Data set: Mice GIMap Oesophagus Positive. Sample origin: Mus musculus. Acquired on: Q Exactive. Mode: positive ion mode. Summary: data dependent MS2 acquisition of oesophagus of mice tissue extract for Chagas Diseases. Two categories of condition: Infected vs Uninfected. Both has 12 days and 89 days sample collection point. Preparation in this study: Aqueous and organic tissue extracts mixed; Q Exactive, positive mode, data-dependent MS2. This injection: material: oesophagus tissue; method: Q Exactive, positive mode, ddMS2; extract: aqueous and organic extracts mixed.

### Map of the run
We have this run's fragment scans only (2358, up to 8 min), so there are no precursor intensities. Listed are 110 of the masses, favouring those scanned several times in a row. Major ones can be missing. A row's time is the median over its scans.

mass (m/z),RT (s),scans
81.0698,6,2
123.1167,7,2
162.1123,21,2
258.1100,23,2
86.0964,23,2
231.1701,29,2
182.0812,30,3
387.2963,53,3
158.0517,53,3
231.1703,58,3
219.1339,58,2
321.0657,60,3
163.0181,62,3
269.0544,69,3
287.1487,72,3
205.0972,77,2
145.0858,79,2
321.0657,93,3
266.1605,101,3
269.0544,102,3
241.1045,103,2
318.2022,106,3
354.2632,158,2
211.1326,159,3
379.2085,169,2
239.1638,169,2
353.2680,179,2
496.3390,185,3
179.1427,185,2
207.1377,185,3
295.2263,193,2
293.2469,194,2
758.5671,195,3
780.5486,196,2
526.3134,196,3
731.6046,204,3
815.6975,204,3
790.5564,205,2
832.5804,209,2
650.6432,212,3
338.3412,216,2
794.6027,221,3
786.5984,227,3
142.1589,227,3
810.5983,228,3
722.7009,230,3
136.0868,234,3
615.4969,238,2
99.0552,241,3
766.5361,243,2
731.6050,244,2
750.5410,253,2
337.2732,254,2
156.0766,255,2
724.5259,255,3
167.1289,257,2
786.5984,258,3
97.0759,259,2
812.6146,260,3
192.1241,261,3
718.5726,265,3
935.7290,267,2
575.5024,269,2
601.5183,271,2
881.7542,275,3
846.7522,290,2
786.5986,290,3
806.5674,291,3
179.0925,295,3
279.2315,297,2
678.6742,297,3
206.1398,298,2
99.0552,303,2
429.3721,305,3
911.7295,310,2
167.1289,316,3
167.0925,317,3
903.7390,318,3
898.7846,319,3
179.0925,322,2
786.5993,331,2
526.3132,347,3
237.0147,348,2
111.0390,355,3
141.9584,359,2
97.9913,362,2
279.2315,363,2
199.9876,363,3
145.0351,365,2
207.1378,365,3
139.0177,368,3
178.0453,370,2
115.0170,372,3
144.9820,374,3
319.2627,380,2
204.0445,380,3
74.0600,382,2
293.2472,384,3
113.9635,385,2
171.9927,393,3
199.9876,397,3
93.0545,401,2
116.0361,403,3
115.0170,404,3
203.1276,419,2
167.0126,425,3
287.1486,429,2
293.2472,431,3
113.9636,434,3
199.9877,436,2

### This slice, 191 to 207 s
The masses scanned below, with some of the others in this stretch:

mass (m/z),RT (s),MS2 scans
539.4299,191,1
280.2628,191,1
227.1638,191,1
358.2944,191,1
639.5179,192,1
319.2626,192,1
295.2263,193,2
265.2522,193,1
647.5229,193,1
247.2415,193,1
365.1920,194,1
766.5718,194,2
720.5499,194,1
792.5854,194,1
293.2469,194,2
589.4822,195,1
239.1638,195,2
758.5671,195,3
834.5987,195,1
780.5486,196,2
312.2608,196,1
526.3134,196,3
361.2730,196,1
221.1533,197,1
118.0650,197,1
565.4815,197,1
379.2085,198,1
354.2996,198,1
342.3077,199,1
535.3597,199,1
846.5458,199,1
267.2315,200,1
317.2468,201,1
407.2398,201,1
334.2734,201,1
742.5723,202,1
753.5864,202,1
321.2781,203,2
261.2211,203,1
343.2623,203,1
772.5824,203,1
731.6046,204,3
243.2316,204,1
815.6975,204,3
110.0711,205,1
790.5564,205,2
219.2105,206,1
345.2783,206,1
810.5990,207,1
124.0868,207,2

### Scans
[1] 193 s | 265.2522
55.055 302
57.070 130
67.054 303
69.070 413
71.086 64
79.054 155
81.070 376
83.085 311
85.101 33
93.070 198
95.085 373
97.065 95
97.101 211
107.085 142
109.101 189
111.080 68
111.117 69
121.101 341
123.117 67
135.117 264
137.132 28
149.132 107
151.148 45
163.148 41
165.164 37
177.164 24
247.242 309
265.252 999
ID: The ion is C18H33O+. (p = 1.00). Likely class: Fatty Acyls.
Assigned peaks:
55.055 C4H7+
57.070 C4H9+
67.054 C5H7+ loss of C13H26O
69.070 C5H9+ loss of C13H24O
71.086 C5H11+ loss of C13H22O
79.054 C6H7+ loss of C12H26O
81.070 C6H9+ loss of C12H24O
83.085 C6H11+ loss of C12H22O
85.101 C6H13+ loss of C12H20O
93.070 C7H9+ loss of C11H24O
95.085 C7H11+ loss of C11H22O
97.065 C6H9O+ loss of C12H24
97.101 C7H13+ loss of C11H20O
107.085 C8H11+ loss of C10H22O
109.101 C8H13+ loss of C10H20O
111.080 C7H11O+ loss of C11H22
111.117 C8H15+ loss of C10H18O
123.117 C9H15+ loss of C9H18O
135.117 C10H15+ loss of C8H18O
137.132 C10H17+ loss of C8H16O
149.132 C11H17+ loss of C7H16O
151.148 C11H19+ loss of C7H14O
163.148 C12H19+ loss of C6H14O
165.164 C12H21+ loss of C6H12O
177.164 C13H21+ loss of C5H12O
247.242 C18H31+ loss of H2O
265.252 precursor

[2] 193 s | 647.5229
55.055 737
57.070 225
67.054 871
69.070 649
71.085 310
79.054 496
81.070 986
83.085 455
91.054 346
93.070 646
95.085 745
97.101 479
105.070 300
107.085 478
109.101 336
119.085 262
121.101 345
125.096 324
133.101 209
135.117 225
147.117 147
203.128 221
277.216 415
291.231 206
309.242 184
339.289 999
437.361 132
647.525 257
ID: Ion formula probably C40H71O6+. (p = 0.54).
Assigned peaks:
55.055 C4H7+
57.070 C4H9+
67.054 C5H7+
69.070 C5H9+
71.085 C5H11+
79.054 C6H7+
81.070 C6H9+
83.085 C6H11+
91.054 C7H7+
93.070 C7H9+
95.085 C7H11+
97.101 C7H13+
105.070 C8H9+
107.085 C8H11+
109.101 C8H13+
119.085 C9H11+
125.096 C8H13O+
133.101 C10H13+
135.117 C10H15+
147.117 C11H15+
203.128 C10H19O4+
277.216 C18H29O2+
291.231 C19H31O2+
309.242 C19H33O3+
339.289 C21H39O3+
437.361 C27H49O4+
647.525 precursor

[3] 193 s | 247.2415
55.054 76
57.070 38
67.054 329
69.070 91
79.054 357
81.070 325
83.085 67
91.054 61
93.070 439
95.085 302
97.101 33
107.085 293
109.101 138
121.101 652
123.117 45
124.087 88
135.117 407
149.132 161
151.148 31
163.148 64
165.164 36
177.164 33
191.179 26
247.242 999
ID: The ion is C18H31+. (p = 1.00).
Assigned peaks:
55.054 C4H7+ loss of C14H24
57.070 C4H9+ loss of C14H22
67.054 C5H7+ loss of C13H24
69.070 C5H9+ loss of C13H22
79.054 C6H7+ loss of C12H24
81.070 C6H9+ loss of C12H22
83.085 C6H11+ loss of C12H20
91.054 C7H7+ loss of C11H24
93.070 C7H9+ loss of C11H22
95.085 C7H11+ loss of C11H20
97.101 C7H13+ loss of C11H18
107.085 C8H11+ loss of C10H20
109.101 C8H13+ loss of C10H18
123.117 C9H15+ loss of C9H16
135.117 C10H15+ loss of C8H16
149.132 C11H17+ loss of C7H14
151.148 C11H19+ loss of C7H12
163.148 C12H19+ loss of C6H12
165.164 C12H21+ loss of C6H10
177.164 C13H21+ loss of C5H10
191.179 C14H23+ loss of C4H8
247.242 precursor

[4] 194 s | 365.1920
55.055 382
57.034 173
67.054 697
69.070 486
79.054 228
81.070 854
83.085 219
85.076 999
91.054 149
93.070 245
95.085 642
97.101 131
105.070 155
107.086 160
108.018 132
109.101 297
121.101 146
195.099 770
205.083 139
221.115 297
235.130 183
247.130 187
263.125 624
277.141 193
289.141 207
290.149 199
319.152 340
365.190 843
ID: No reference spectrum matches. Tentative formulas, best first: C16H25N6O4+, score 0.41. By mass alone: 109.101 C8H13+, 107.086 C8H11+, 105.070 C8H9+, 97.101 C7H13+, 95.085 C7H11+, 93.070 C7H9+, 91.054 C7H7+, 85.076 C4H9N2+, 83.085 C6H11+, 81.070 C6H9+, 79.054 C6H7+, 69.070 C5H9+, 67.054 C5H7+, 57.034 C3H5O+, 55.055 C4H7+.

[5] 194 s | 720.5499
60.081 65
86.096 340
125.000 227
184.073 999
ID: [M+H]+ of PC 31:0, C39H78NO8P (rule-based lipid annotation). Only the total of carbons and double bonds is known.
Assigned peaks:
60.081 C3H10N+
86.096 C5H12N+
125.000 C2H6O4P+
184.073 C5H15NO4P+

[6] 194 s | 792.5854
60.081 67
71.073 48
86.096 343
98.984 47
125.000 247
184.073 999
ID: Level 3: PC O-38:6 | C46H82NO7P | [M+H]+.
Assigned peaks:
60.081 C3H10N+
86.096 C5H12N+
98.984 H4O4P+
125.000 C2H6O4P+
184.073 C5H15NO4P+

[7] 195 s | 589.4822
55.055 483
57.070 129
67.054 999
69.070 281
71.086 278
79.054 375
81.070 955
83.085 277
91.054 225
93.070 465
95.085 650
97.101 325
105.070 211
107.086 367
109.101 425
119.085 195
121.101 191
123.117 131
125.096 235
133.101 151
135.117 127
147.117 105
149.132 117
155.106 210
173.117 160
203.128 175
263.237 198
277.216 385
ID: Ion formula probably C37H65O5+. The call may need more than this one scan. (p = 0.72).
Assigned peaks:
55.055 C4H7+
57.070 C4H9+
67.054 C5H7+
69.070 C5H9+
71.086 C5H11+
79.054 C6H7+
81.070 C6H9+
83.085 C6H11+
91.054 C7H7+
93.070 C7H9+
95.085 C7H11+
97.101 C7H13+
105.070 C8H9+
107.086 C8H11+
109.101 C8H13+
119.085 C9H11+
123.117 C9H15+
125.096 C8H13O+
133.101 C10H13+
135.117 C10H15+
147.117 C11H15+
149.132 C11H17+
155.106 C9H15O2+
173.117 C9H17O3+
203.128 C10H19O4+
263.237 C18H31O+
277.216 C18H29O2+

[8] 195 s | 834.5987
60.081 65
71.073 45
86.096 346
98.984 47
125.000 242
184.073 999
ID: PC 40:6, C48H84NO8P, [M+H]+; phosphatidylcholine by its class-specific fragments.
Assigned peaks:
60.081 C3H10N+
86.096 C5H12N+
98.984 H4O4P+
125.000 C2H6O4P+
184.073 C5H15NO4P+

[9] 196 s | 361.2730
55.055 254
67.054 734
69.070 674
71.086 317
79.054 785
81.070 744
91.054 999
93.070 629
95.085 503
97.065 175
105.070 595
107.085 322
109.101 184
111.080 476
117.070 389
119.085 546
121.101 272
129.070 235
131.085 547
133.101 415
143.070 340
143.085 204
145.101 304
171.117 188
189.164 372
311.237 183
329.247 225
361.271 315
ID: The ion is C23H37O3+. (p = 1.00).
Assigned peaks:
55.055 C4H7+
67.054 C5H7+
69.070 C5H9+
71.086 C5H11+
79.054 C6H7+
81.070 C6H9+
91.054 C7H7+
93.070 C7H9+
95.085 C7H11+
97.065 C6H9O+
105.070 C8H9+
107.085 C8H11+
109.101 C8H13+
111.080 C7H11O+
117.070 C9H9+
119.085 C9H11+
129.070 C10H9+
131.085 C10H11+
133.101 C10H13+
143.070 C7H11O3+
143.085 C11H11+
145.101 C11H13+
171.117 C13H15+ loss of C10H22O3
189.164 C14H21+ loss of C9H16O3
311.237 C22H31O+
329.247 C22H33O2+ loss of CH4O
361.271 precursor

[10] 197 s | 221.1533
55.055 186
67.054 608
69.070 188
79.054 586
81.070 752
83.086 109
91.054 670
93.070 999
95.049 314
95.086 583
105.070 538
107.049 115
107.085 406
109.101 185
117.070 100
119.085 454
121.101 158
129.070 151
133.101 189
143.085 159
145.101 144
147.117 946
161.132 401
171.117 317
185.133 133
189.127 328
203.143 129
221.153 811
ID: The ion is C14H21O2+. (p = 1.00).
Assigned peaks:
55.055 C4H7+ loss of C10H14O2
67.054 C5H7+ loss of C9H14O2
69.070 C5H9+ loss of C9H12O2
79.054 C6H7+ loss of C8H14O2
81.070 C6H9+ loss of C8H12O2
83.086 C6H11+ loss of C8H10O2
91.054 C7H7+ loss of C7H14O2
93.070 C7H9+ loss of C7H12O2
95.049 C6H7O+ loss of C8H14O
95.086 C7H11+ loss of C7H10O2
105.070 C8H9+ loss of C6H12O2
107.049 C7H7O+ loss of C7H14O
107.085 C8H11+ loss of C6H10O2
109.101 C8H13+ loss of C6H8O2
117.070 C9H9+ loss of C5H12O2
119.085 C9H11+ loss of C5H10O2
133.101 C10H13+ loss of C4H8O2
143.085 C11H11+
145.101 C11H13+ loss of C3H8O2
147.117 C11H15+ loss of C3H6O2
161.132 C12H17+ loss of C2H4O2
171.117 C13H15+
185.133 C14H17+ loss of 2 H2O
189.127 C13H17O+ loss of CH4O
203.143 C14H19O+ loss of H2O
221.153 precursor

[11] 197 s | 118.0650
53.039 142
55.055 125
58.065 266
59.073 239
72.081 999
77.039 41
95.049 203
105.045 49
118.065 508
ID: The ion is C8H8N+.

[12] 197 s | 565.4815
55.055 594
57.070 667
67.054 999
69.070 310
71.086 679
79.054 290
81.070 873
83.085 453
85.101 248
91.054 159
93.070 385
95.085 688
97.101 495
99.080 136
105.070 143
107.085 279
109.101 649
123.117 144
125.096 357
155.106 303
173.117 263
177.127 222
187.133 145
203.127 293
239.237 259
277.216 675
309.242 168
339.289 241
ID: Ion formula probably C35H65O5+. (p = 0.76).
Assigned peaks:
55.055 C4H7+
57.070 C4H9+
67.054 C5H7+
69.070 C5H9+
71.086 C5H11+
79.054 C6H7+
81.070 C6H9+
83.085 C6H11+
85.101 C6H13+
91.054 C7H7+
93.070 C7H9+
95.085 C7H11+
97.101 C7H13+
99.080 C6H11O+
105.070 C8H9+
107.085 C8H11+
109.101 C8H13+
123.117 C9H15+
125.096 C8H13O+
155.106 C9H15O2+
173.117 C9H17O3+
177.127 C12H17O+
187.133 C10H19O3+
203.127 C10H19O4+
239.237 C16H31O+
277.216 C18H29O2+
309.242 C19H33O3+
339.289 C21H39O3+

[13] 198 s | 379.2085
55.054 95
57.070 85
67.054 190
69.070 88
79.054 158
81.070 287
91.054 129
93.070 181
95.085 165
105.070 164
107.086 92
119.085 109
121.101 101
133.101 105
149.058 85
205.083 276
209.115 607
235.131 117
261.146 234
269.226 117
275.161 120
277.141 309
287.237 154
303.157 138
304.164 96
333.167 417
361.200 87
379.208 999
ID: C19H32NaO6+; most likely C19H32O6 as [M+Na]+. No structure assigned. (p = 0.91).
Assigned peaks:
55.054 C4H7+
57.070 C4H9+
67.054 C5H7+
69.070 C5H9+
79.054 C6H7+
81.070 C6H9+
91.054 C7H7+
93.070 C7H9+
95.085 C7H11+
105.070 C8H9+
107.086 C8H11+
119.085 C9H11+
133.101 C10H13+
149.058 C7H10NaO2+
205.083 C10H14NaO3+ loss of C9H18O3
209.115 C10H18NaO3+ loss of C9H14O3
235.131 C12H20NaO3+ loss of C7H12O3
261.146 C14H22NaO3+ loss of C5H10O3
275.161 C15H24NaO3+ loss of C4H8O3
277.141 C14H22NaO4+ loss of C5H10O2
303.157 C16H24NaO4+ loss of C3H8O2
304.164 C16H25NaO4+•
333.167 C17H26NaO5+ loss of C2H6O
379.208 precursor

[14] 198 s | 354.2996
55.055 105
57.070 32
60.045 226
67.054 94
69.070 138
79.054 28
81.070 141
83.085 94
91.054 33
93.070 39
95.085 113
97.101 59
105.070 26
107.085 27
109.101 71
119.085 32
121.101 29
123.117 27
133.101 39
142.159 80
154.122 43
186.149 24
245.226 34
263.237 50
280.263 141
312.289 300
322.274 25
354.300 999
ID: The ion is C21H40NO3+. (p = 1.00). Likely class: Fatty Acyls.
Assigned peaks:
55.055 C4H7+
57.070 C4H9+
60.045 C2H6NO+
67.054 C5H7+
69.070 C5H9+
79.054 C6H7+
81.070 C6H9+
83.085 C6H11+
91.054 C7H7+
93.070 C7H9+
95.085 C7H11+
97.101 C7H13+
105.070 C8H9+
107.085 C8H11+
109.101 C8H13+
119.085 C9H11+
123.117 C9H15+
133.101 C10H13+
142.159 C9H20N+
154.122 C9H16NO+
186.149 C10H20NO2+ loss of C11H20O
245.226 C18H29+
263.237 C18H31O+ loss of C3H9NO2
280.263 C18H34NO+ loss of C3H6O2
312.289 C19H38NO2+ loss of C2H2O
322.274 C20H36NO2+ loss of CH4O
354.300 precursor

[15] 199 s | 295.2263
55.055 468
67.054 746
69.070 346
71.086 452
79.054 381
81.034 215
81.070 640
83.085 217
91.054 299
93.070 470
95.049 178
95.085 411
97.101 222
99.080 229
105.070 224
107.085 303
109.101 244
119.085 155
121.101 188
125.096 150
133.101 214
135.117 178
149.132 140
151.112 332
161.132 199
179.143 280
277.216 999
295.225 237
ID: The ion is C18H31O3+. (p = 1.00).
Assigned peaks:
55.055 C4H7+
67.054 C5H7+
69.070 C5H9+
71.086 C5H11+
79.054 C6H7+
81.034 C5H5O+
81.070 C6H9+
83.085 C6H11+
91.054 C7H7+
93.070 C7H9+
95.049 C6H7O+
95.085 C7H11+
97.101 C7H13+ loss of C11H18O3
99.080 C6H11O+ loss of C12H20O2
105.070 C8H9+ loss of C10H22O3
107.085 C8H11+ loss of C10H20O3
109.101 C8H13+ loss of C10H18O3
119.085 C9H11+ loss of C9H20O3
125.096 C8H13O+ loss of C10H18O2
133.101 C10H13+ loss of C8H18O3
135.117 C10H15+ loss of C8H16O3
149.132 C11H17+ loss of C7H14O3
151.112 C10H15O+ loss of C8H16O2
161.132 C12H17+ loss of C6H14O3
179.143 C12H19O+ loss of C6H12O2
277.216 C18H29O2+ loss of H2O
295.225 precursor

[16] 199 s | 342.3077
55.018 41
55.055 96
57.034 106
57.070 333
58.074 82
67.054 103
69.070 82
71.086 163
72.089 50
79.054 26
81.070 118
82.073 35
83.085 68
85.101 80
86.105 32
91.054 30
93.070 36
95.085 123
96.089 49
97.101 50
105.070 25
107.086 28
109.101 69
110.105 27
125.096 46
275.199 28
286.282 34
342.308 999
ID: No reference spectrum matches. No formula scored well. By mass alone: 125.096 C8H13O+, 109.101 C8H13+, 107.086 C8H11+, 105.070 C8H9+, 97.101 C7H13+, 95.085 C7H11+, 93.070 C7H9+, 91.054 C7H7+, 85.101 C6H13+, 83.085 C6H11+, 81.070 C6H9+, 79.054 C6H7+, 71.086 C5H11+, 69.070 C5H9+, 67.054 C5H7+, 57.070 C4H9+, 57.034 C3H5O+, 55.055 C4H7+, 55.018 C3H3O+.

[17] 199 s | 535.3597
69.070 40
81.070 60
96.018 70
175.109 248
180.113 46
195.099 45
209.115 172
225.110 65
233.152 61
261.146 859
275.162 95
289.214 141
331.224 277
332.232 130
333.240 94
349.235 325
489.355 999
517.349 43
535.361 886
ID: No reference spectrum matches. Tentative formulas, best first: C29H52NaO7+, score 0.54. Top candidate: [M+Na]+ of C29H52O7. Under C29H52NaO7+: assigned product ions: 517.349 C29H50NaO6+, 489.355 C28H50NaO5+, 349.235 C19H34NaO4+, 333.240 C19H34NaO3+, 331.224 C19H32NaO3+, 289.214 C17H30NaO2+, 275.162 C15H24NaO3+, 261.146 C14H22NaO3+, 233.152 C13H22NaO2+, 225.110 C10H18NaO4+, 209.115 C10H18NaO3+, 195.099 C9H16NaO3+, 175.109 C10H16NaO+, 81.070 C6H9+, 69.070 C5H9+. Losses from the precursor: CH2O2 to 489.355.

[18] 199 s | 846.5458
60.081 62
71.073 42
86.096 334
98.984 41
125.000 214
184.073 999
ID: A weak lead: PC 36:4;O4, C44H80NO12P, [M+H]+. (p = 0.51).
Assigned peaks:
60.081 C3H10N+
86.096 C5H12N+
98.984 H4O4P+
125.000 C2H6O4P+
184.073 C5H15NO4P+

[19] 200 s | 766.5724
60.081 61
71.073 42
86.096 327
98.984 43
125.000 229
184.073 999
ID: Level 3: PC O-36:5 | C44H80NO7P | [M+H]+.
Assigned peaks:
60.081 C3H10N+
86.096 C5H12N+
98.984 H4O4P+
125.000 C2H6O4P+
184.073 C5H15NO4P+

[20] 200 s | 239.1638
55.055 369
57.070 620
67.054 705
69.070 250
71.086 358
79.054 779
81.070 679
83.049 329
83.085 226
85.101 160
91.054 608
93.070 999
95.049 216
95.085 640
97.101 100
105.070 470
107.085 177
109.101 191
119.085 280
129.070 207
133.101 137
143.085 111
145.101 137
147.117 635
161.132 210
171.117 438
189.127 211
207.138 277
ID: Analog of FA 18:3;O; mass difference -56.0626, -C4H8. That gives C14H22O3 ([M+H]+). Reads as C4H8 fewer (shorter chain). Treat the relationship as a lead only.
Assigned peaks:
55.055 C4H7+ loss of C10H16O3
57.070 C4H9+ loss of C10H14O3
67.054 C5H7+ loss of C9H16O3
69.070 C5H9+ loss of C9H14O3
71.086 C5H11+ loss of C9H12O3
79.054 C6H7+ loss of C8H16O3
81.070 C6H9+ loss of C8H14O3
83.049 C5H7O+ loss of C9H16O2
83.085 C6H11+ loss of C8H12O3
85.101 C6H13+ loss of C8H10O3
91.054 C7H7+ loss of C7H16O3
93.070 C7H9+ loss of C7H14O3
95.049 C6H7O+ loss of C8H16O2
95.085 C7H11+ loss of C7H12O3
97.101 C7H13+ loss of C7H10O3
105.070 C8H9+ loss of C6H14O3
107.085 C8H11+ loss of C6H12O3
109.101 C8H13+ loss of C6H10O3
119.085 C9H11+ loss of C5H12O3
129.070 C10H9+
133.101 C10H13+ loss of C4H10O3
145.101 C11H13+
147.117 C11H15+ loss of C3H8O3
161.132 C12H17+ loss of C2H6O3
171.117 C13H15+

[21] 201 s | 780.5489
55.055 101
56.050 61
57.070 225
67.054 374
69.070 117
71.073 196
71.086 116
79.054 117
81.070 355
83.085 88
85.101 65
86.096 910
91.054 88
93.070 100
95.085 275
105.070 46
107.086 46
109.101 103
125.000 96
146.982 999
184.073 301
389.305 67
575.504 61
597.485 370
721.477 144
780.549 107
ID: C42H80NNaO8P+; most likely C42H80NO8P as [M+Na]+. No structure assigned. (p = 0.90). Likely class: Glycerophospholipids.
Assigned peaks:
55.055 C4H7+
56.050 C3H6N+
57.070 C4H9+
67.054 C5H7+
69.070 C5H9+
71.086 C5H11+
79.054 C6H7+
81.070 C6H9+
83.085 C6H11+
85.101 C6H13+
86.096 C5H12N+
91.054 C7H7+
93.070 C7H9+
95.085 C7H11+
105.070 C8H9+
107.086 C8H11+
109.101 C8H13+
146.982 C2H5NaO4P+
389.305 C25H41O3+
575.504 C37H67O4+
721.477 C39H71NaO8P+ loss of C3H9N
780.549 precursor

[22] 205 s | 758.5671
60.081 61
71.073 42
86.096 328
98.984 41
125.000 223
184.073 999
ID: Appears at about the same time as scan 21, and together they fit one molecule, C42H80NO8P, as [M+Na]+ there and [M+H]+ here. phosphatidylcholine; PC 34:2; C42H80NO8P; [M+H]+. Only the total of carbons and double bonds is known.
Assigned peaks:
60.081 C3H10N+
86.096 C5H12N+
98.984 H4O4P+
125.000 C2H6O4P+
184.073 C5H15NO4P+

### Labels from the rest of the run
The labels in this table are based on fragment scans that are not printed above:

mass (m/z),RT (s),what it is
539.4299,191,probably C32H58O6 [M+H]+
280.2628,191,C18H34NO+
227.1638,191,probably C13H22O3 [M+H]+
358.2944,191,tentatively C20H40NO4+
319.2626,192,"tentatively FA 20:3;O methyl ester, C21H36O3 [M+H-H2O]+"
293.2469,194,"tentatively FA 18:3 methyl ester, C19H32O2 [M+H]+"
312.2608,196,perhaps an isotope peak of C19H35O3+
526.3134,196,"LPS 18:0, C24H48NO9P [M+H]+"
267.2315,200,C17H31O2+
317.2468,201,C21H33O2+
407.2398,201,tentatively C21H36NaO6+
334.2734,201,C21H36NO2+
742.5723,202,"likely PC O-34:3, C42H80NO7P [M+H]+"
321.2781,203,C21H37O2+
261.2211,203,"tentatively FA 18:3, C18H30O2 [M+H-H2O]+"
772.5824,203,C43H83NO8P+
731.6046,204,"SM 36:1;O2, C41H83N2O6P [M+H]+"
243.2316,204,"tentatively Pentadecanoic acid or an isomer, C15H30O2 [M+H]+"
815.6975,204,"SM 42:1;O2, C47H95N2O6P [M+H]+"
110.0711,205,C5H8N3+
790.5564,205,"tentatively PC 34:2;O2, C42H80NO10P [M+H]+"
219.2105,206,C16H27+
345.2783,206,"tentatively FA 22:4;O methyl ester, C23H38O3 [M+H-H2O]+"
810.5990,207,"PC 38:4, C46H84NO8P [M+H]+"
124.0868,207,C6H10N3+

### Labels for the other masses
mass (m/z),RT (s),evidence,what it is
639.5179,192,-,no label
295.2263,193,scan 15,C18H31O3+
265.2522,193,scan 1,C18H33O+
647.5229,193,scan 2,tentatively C40H71O6+
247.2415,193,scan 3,C18H31+
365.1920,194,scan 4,no label
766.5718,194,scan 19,"PC O-36:5, C44H80NO7P [M+H]+"
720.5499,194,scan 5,"PC 31:0, C39H78NO8P [M+H]+"
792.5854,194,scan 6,"PC O-38:6, C46H82NO7P [M+H]+"
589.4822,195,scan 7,tentatively C37H65O5+
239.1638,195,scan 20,probably C14H22O3 [M+H]+
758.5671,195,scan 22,"PC 34:2, C42H80NO8P [M+H]+"
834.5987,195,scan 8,"PC 40:6, C48H84NO8P [M+H]+"
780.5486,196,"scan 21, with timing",probably [M+Na]+ of the molecule that gives 758.5671 (PC 34:2)
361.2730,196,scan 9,C23H37O3+
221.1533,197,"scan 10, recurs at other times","C14H21O2+ (perhaps background, or a peak's tail)"
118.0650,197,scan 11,probably C8H8N+
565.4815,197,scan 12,tentatively C35H65O5+
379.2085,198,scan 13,probably C19H32O6 [M+Na]+
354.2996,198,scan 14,C21H40NO3+
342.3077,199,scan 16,no label
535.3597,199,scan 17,no label
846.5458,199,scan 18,"tentatively PC 36:4;O4, C44H80NO12P [M+H]+"
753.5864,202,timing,probably [M+Na]+ of the molecule that gives 731.6046 (SM 36:1;O2)
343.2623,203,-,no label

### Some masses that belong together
- At 195 s, 2 masses probably come from one molecule, PC 34:2 (C42H80NO8P): 758.5671 [M+H]+ and 780.5486 [M+Na]+.
- At 204 s, 2 masses probably come from one molecule, SM 36:1;O2 (C41H83N2O6P): 731.6046 [M+H]+ and 753.5864 [M+Na]+.